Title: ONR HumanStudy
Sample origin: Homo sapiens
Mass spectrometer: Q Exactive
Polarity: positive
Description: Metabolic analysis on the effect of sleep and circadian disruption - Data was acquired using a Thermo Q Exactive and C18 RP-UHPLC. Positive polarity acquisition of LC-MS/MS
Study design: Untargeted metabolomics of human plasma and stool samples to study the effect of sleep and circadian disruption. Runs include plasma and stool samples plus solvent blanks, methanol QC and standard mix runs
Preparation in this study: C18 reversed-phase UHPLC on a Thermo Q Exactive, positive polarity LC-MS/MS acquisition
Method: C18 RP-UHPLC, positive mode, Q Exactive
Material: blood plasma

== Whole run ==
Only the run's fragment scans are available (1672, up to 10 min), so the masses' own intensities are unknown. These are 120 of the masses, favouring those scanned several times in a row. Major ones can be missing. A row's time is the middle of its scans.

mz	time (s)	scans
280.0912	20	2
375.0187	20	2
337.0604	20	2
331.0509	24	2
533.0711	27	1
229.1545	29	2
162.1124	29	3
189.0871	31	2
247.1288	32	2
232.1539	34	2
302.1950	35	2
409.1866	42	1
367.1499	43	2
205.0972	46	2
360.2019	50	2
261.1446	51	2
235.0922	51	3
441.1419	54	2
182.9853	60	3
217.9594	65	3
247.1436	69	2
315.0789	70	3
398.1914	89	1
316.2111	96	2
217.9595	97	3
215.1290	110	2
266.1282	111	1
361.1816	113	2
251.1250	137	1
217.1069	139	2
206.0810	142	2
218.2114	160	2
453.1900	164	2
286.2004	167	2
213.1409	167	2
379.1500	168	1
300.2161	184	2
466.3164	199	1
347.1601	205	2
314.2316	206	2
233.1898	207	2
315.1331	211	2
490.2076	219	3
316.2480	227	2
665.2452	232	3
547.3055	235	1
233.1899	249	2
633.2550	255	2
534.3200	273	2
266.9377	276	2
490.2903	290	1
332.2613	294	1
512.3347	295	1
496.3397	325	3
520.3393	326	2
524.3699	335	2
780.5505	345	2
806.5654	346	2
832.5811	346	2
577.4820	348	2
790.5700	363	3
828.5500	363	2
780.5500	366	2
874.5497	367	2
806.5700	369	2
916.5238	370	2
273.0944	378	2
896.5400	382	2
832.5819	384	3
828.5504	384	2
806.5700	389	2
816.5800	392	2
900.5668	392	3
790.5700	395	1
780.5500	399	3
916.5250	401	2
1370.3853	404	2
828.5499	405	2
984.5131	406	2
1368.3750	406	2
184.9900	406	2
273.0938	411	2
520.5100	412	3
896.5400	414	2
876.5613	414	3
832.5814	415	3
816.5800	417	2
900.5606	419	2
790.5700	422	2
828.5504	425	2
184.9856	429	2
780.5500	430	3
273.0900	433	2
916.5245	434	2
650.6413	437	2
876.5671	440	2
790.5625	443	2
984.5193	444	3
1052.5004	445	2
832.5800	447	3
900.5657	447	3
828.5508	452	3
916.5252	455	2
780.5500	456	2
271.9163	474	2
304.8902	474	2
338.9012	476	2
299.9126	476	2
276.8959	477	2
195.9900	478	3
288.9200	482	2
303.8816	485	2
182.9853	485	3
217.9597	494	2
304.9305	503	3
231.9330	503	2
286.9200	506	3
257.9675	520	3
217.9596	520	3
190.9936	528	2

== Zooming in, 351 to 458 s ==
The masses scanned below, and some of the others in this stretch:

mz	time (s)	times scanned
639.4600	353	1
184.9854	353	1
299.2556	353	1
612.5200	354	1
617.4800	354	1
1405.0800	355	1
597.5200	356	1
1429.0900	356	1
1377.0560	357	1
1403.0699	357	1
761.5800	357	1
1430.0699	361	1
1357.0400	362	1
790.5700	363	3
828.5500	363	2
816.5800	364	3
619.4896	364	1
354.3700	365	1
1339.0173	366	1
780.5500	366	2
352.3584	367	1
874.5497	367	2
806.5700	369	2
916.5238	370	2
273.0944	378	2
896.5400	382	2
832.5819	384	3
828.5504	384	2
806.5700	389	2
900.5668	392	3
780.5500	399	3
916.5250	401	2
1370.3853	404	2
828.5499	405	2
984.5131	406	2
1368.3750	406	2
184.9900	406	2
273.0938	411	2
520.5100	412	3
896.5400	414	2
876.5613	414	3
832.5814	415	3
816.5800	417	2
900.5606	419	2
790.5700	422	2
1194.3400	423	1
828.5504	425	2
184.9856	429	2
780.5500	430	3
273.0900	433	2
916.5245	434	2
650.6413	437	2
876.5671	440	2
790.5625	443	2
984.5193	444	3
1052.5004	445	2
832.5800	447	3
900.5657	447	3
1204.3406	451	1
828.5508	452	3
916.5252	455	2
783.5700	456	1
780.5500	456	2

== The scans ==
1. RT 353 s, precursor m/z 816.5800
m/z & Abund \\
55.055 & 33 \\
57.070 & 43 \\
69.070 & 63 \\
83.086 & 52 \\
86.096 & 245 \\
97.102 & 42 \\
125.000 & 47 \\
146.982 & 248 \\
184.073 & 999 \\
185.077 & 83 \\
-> A weak lead: PC 36:3;O2, C44H82NO10P, [M+H]+. This scan alone may not settle the call. Confidence 0.65.
Annotated peaks: 57.070 = C4H9+; 69.070 = C5H9+; 83.086 = C6H11+; 86.096 = C5H12N+; 125.000 = C2H6O4P+; 184.073 = C5H15NO4P+

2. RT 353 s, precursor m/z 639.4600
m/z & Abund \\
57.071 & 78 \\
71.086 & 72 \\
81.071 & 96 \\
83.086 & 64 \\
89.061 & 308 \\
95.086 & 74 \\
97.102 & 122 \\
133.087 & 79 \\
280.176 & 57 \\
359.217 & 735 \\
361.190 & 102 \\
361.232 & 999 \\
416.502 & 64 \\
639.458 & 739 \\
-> Small ions: 97.102 C7H13+, 95.086 C7H11+, 89.061 C4H9O2+, 83.086 C6H11+, 81.071 C6H9+, 71.086 C5H11+, 57.071 C4H9+. Often a marker: 89.061 (polyethylene glycol unit); isomers are possible. No confident formula. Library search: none.

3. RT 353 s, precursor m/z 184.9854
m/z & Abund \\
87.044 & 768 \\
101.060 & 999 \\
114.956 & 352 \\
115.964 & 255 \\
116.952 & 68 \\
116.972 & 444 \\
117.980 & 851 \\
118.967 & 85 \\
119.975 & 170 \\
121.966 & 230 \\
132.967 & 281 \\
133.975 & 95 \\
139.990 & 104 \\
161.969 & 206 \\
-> Likely inorganic or metal-containing ion. Confidence 0.80.

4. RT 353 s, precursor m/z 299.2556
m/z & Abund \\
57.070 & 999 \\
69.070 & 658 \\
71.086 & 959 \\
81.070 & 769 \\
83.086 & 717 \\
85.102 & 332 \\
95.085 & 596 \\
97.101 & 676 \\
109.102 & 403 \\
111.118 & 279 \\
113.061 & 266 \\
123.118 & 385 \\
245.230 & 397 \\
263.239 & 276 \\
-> Ion C18H35O3+, likely [M+H]+ of C18H34O3; structure open. Confidence 0.83.
Annotated peaks: 57.070 = C4H9+; 69.070 = C5H9+; 71.086 = C5H11+; 81.070 = C6H9+; 83.086 = C6H11+; 85.102 = C6H13+; 95.085 = C7H11+; 97.101 = C7H13+
Chance of each structure for C18H34O3 [M+H]+: 9-Oxooctadecanoic acid, CCCCCCCCCC(=O)CCCCCCCC(=O)O: 46%; 10-Oxooctadecanoic acid, CCCCCCCCC(=O)CCCCCCCCC(=O)O: 5%; FA 18:1+1O, CCCCCCCCC1OC1CCCCCCCC(=O)O: 4%; not listed: 45%

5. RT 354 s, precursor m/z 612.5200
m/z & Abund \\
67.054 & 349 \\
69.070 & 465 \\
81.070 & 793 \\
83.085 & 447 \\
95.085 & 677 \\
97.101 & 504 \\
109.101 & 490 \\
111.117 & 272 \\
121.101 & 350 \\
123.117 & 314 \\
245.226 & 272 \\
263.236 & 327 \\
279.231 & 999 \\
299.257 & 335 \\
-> Probably FA 36:3;O4, C36H66O6, as [M+NH4]+. Confidence 0.80.
Annotated peaks: 67.054 = C5H7+; 69.070 = C5H9+; 81.070 = C6H9+; 83.085 = C6H11+; 95.085 = C7H11+; 97.101 = C7H13+; 109.101 = C8H13+; 111.117 = C8H15+; 121.101 = C9H13+; 123.117 = C9H15+; 245.226 = C18H29+; 263.236 = C18H31O+; 279.231 = C18H31O2+; 299.257 = C18H35O3+

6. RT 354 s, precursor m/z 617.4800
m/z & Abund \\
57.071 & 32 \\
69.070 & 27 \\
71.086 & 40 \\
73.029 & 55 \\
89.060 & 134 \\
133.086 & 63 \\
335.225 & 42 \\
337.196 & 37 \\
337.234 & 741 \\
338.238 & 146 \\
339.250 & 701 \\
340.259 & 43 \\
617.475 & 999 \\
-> Elutes with scan 5, and together they fit one molecule, C36H66O6, as [M+NH4]+ there and [M+Na]+ here. So this ion is probably C36H66NaO6+.
Annotated peaks: 57.071 = C4H9+; 71.086 = C5H11+; 73.029 = C3H5O2+; 337.234 = C18H34NaO4+; 339.250 = C18H36NaO4+; 617.475 = precursor

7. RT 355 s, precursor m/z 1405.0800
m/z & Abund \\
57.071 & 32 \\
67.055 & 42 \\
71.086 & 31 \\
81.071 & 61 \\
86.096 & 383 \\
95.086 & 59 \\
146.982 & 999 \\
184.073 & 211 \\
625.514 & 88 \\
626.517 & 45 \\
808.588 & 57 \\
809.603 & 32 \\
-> Small ions: 95.086 C7H11+, 86.096 C5H12N+, 81.071 C6H9+. No confident formula. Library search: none.

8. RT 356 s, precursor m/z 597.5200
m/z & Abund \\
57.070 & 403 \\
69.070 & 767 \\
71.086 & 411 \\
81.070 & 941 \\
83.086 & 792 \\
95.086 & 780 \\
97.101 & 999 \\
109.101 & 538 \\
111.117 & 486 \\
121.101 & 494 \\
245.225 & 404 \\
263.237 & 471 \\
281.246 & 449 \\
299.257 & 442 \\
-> Tentative formulas, best first: C35H69N2O5+ 0.69. Under C35H69N2O5+: fragment formulas: 299.257 C18H35O3+, 281.246 C18H33O2+, 263.237 C18H31O+, 245.225 C18H29+, 121.101 C9H13+, 111.117 C8H15+, 109.101 C8H13+, 97.101 C7H13+, 95.086 C7H11+, 83.086 C6H11+, 81.070 C6H9+, 71.086 C5H11+, 69.070 C5H9+, 57.070 C4H9+. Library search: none.

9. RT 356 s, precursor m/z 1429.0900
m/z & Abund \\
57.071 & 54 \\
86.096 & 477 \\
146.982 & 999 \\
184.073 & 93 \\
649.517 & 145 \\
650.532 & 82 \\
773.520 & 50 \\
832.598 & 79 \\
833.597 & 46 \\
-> Tentative composition C76H156N3O16P2+. This ion alone may not settle the call.

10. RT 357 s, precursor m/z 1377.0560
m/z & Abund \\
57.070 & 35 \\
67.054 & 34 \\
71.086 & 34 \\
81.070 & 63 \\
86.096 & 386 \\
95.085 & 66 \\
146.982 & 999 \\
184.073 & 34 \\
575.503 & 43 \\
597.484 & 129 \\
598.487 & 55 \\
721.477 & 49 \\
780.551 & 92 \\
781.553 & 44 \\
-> Small ions: 95.085 C7H11+, 86.096 C5H12N+, 81.070 C6H9+. No confident formula. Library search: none.

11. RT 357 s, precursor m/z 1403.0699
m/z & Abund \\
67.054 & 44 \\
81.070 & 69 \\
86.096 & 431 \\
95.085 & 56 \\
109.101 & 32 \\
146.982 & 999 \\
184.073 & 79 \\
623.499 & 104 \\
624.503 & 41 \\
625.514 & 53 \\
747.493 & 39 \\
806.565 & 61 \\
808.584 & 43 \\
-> Small ions: 95.085 C7H11+, 86.096 C5H12N+, 81.070 C6H9+. No confident formula. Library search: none.

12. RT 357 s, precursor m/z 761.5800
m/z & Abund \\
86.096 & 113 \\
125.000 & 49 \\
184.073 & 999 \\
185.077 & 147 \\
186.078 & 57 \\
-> Tentative composition C41H82N2O8P+. This ion alone may not settle the call. Confidence 0.51.
Annotated peaks: 86.096 = C5H12N+; 125.000 = C2H6O4P+; 184.073 = C5H15NO4P+

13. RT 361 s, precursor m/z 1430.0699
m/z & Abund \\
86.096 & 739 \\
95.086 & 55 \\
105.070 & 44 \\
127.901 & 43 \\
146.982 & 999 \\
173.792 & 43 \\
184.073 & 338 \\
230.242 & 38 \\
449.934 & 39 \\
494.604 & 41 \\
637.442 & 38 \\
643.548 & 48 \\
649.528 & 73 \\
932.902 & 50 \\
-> Small ions: 95.086 C7H11+, 86.096 C5H12N+. No confident formula. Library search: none.

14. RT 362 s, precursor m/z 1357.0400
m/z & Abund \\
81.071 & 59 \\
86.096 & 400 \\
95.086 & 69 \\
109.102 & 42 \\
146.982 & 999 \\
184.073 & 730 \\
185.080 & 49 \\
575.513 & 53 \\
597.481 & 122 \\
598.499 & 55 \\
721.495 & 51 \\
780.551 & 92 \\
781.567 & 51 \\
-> Small ions: 95.086 C7H11+, 86.096 C5H12N+, 81.071 C6H9+. No confident formula. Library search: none.

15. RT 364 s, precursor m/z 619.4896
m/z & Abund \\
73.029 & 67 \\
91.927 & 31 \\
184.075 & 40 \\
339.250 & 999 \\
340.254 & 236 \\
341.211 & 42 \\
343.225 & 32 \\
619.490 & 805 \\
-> Tentative composition C36H68NaO6+. This ion alone may not settle the call. Confidence 0.68.
Annotated peaks: 73.029 = C3H5O2+; 339.250 = C18H36NaO4+; 619.490 = precursor

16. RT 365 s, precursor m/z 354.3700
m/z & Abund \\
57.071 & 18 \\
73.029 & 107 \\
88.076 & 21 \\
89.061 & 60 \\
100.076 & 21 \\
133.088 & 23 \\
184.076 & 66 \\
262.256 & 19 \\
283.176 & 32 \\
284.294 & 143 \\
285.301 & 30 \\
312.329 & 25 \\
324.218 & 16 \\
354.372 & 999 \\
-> Small ions: 100.076 C5H10NO+, 89.061 C4H9O2+, 88.076 C4H10NO+, 73.029 C3H5O2+, 57.071 C4H9+. Often a marker: 89.061 (polyethylene glycol unit); isomers are possible. No confident formula. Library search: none.

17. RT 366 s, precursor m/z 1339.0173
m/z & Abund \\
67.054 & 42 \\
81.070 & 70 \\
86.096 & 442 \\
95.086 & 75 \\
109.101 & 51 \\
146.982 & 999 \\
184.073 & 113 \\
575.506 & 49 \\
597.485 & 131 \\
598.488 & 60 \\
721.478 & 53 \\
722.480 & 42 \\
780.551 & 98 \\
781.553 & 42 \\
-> Small ions: 109.101 C8H13+, 95.086 C7H11+, 86.096 C5H12N+, 81.070 C6H9+. No confident formula. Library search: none.

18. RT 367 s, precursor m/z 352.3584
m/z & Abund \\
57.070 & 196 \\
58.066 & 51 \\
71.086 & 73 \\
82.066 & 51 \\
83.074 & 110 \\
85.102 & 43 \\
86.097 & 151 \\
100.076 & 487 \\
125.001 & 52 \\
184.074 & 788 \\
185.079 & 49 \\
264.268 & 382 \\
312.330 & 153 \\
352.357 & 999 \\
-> Small ions: 86.097 C5H12N+, 85.102 C6H13+, 82.066 C5H8N+, 71.086 C5H11+, 58.066 C3H8N+, 57.070 C4H9+. No confident formula. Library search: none.

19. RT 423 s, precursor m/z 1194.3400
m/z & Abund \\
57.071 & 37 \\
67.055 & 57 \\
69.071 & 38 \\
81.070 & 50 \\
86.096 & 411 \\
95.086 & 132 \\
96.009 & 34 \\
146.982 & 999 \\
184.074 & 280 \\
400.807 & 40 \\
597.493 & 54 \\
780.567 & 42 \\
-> Small ions: 95.086 C7H11+, 86.096 C5H12N+, 67.055 C5H7+. No confident formula. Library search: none.

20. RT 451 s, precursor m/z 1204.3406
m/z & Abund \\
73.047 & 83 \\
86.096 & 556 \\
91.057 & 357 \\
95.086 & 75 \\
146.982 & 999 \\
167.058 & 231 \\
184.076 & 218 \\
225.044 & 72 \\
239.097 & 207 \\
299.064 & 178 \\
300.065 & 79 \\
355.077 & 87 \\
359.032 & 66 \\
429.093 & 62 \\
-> Small ions: 95.086 C7H11+, 86.096 C5H12N+. No confident formula. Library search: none.

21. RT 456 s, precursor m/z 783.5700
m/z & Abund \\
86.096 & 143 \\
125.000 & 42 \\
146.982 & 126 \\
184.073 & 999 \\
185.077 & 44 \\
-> Tentative composition C42H82NNaO8P+. What was isolated is the M+1 isotope of that ion. Confidence 0.58.

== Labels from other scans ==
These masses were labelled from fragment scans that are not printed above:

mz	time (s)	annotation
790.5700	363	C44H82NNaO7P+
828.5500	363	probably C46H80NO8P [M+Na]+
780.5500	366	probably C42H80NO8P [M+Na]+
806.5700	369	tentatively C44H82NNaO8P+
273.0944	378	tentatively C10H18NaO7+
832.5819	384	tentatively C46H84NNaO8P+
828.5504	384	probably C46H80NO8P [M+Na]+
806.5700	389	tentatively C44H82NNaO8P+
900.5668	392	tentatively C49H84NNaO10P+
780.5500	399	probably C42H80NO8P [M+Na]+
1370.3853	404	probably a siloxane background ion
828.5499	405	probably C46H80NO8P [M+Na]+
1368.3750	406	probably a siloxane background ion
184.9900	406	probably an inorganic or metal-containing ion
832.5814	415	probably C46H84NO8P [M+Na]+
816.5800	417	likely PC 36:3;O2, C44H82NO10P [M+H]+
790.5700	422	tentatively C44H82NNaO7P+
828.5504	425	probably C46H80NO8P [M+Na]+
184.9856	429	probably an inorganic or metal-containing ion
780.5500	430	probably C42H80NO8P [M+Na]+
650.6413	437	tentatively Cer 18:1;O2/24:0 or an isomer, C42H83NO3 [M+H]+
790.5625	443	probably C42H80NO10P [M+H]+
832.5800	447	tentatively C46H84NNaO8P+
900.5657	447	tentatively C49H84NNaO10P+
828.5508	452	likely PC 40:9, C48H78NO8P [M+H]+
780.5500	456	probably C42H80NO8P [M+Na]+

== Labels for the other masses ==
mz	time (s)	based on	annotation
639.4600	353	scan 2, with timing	probably [M+2Na-H]+ of the molecule that gives 612.5200 (likely FA 36:3;O4)
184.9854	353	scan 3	probably an inorganic or metal-containing ion
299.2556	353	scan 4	probably C18H34O3 [M+H]+
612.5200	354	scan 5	likely FA 36:3;O4, C36H66O6 [M+NH4]+
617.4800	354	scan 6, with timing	probably [M+Na]+ of the molecule that gives 612.5200 (likely FA 36:3;O4)
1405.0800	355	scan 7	unassigned
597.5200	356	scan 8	unassigned
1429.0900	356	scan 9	tentatively C76H156N3O16P2+
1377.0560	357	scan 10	unassigned
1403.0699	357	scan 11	unassigned
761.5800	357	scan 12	tentatively C41H82N2O8P+
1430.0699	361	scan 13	unassigned
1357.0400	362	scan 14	unassigned
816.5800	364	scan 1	tentatively PC 36:3;O2, C44H82NO10P [M+H]+
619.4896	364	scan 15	tentatively C36H68NaO6+
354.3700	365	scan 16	unassigned
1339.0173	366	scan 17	unassigned
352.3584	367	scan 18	unassigned
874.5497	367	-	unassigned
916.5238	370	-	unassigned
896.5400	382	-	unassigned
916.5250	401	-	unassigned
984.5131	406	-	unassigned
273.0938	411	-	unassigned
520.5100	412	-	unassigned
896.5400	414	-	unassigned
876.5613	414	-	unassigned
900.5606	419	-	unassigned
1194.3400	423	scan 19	unassigned
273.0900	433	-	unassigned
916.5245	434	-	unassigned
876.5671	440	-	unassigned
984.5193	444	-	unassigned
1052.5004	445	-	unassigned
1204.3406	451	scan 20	unassigned
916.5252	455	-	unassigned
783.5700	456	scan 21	perhaps an isotope peak of C42H82NNaO8P+

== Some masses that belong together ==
- At 354 s, 3 masses probably come from one molecule, likely FA 36:3;O4 (C36H66O6): 612.5200 [M+NH4]+, 617.4800 [M+Na]+ and 639.4600 [M+2Na-H]+.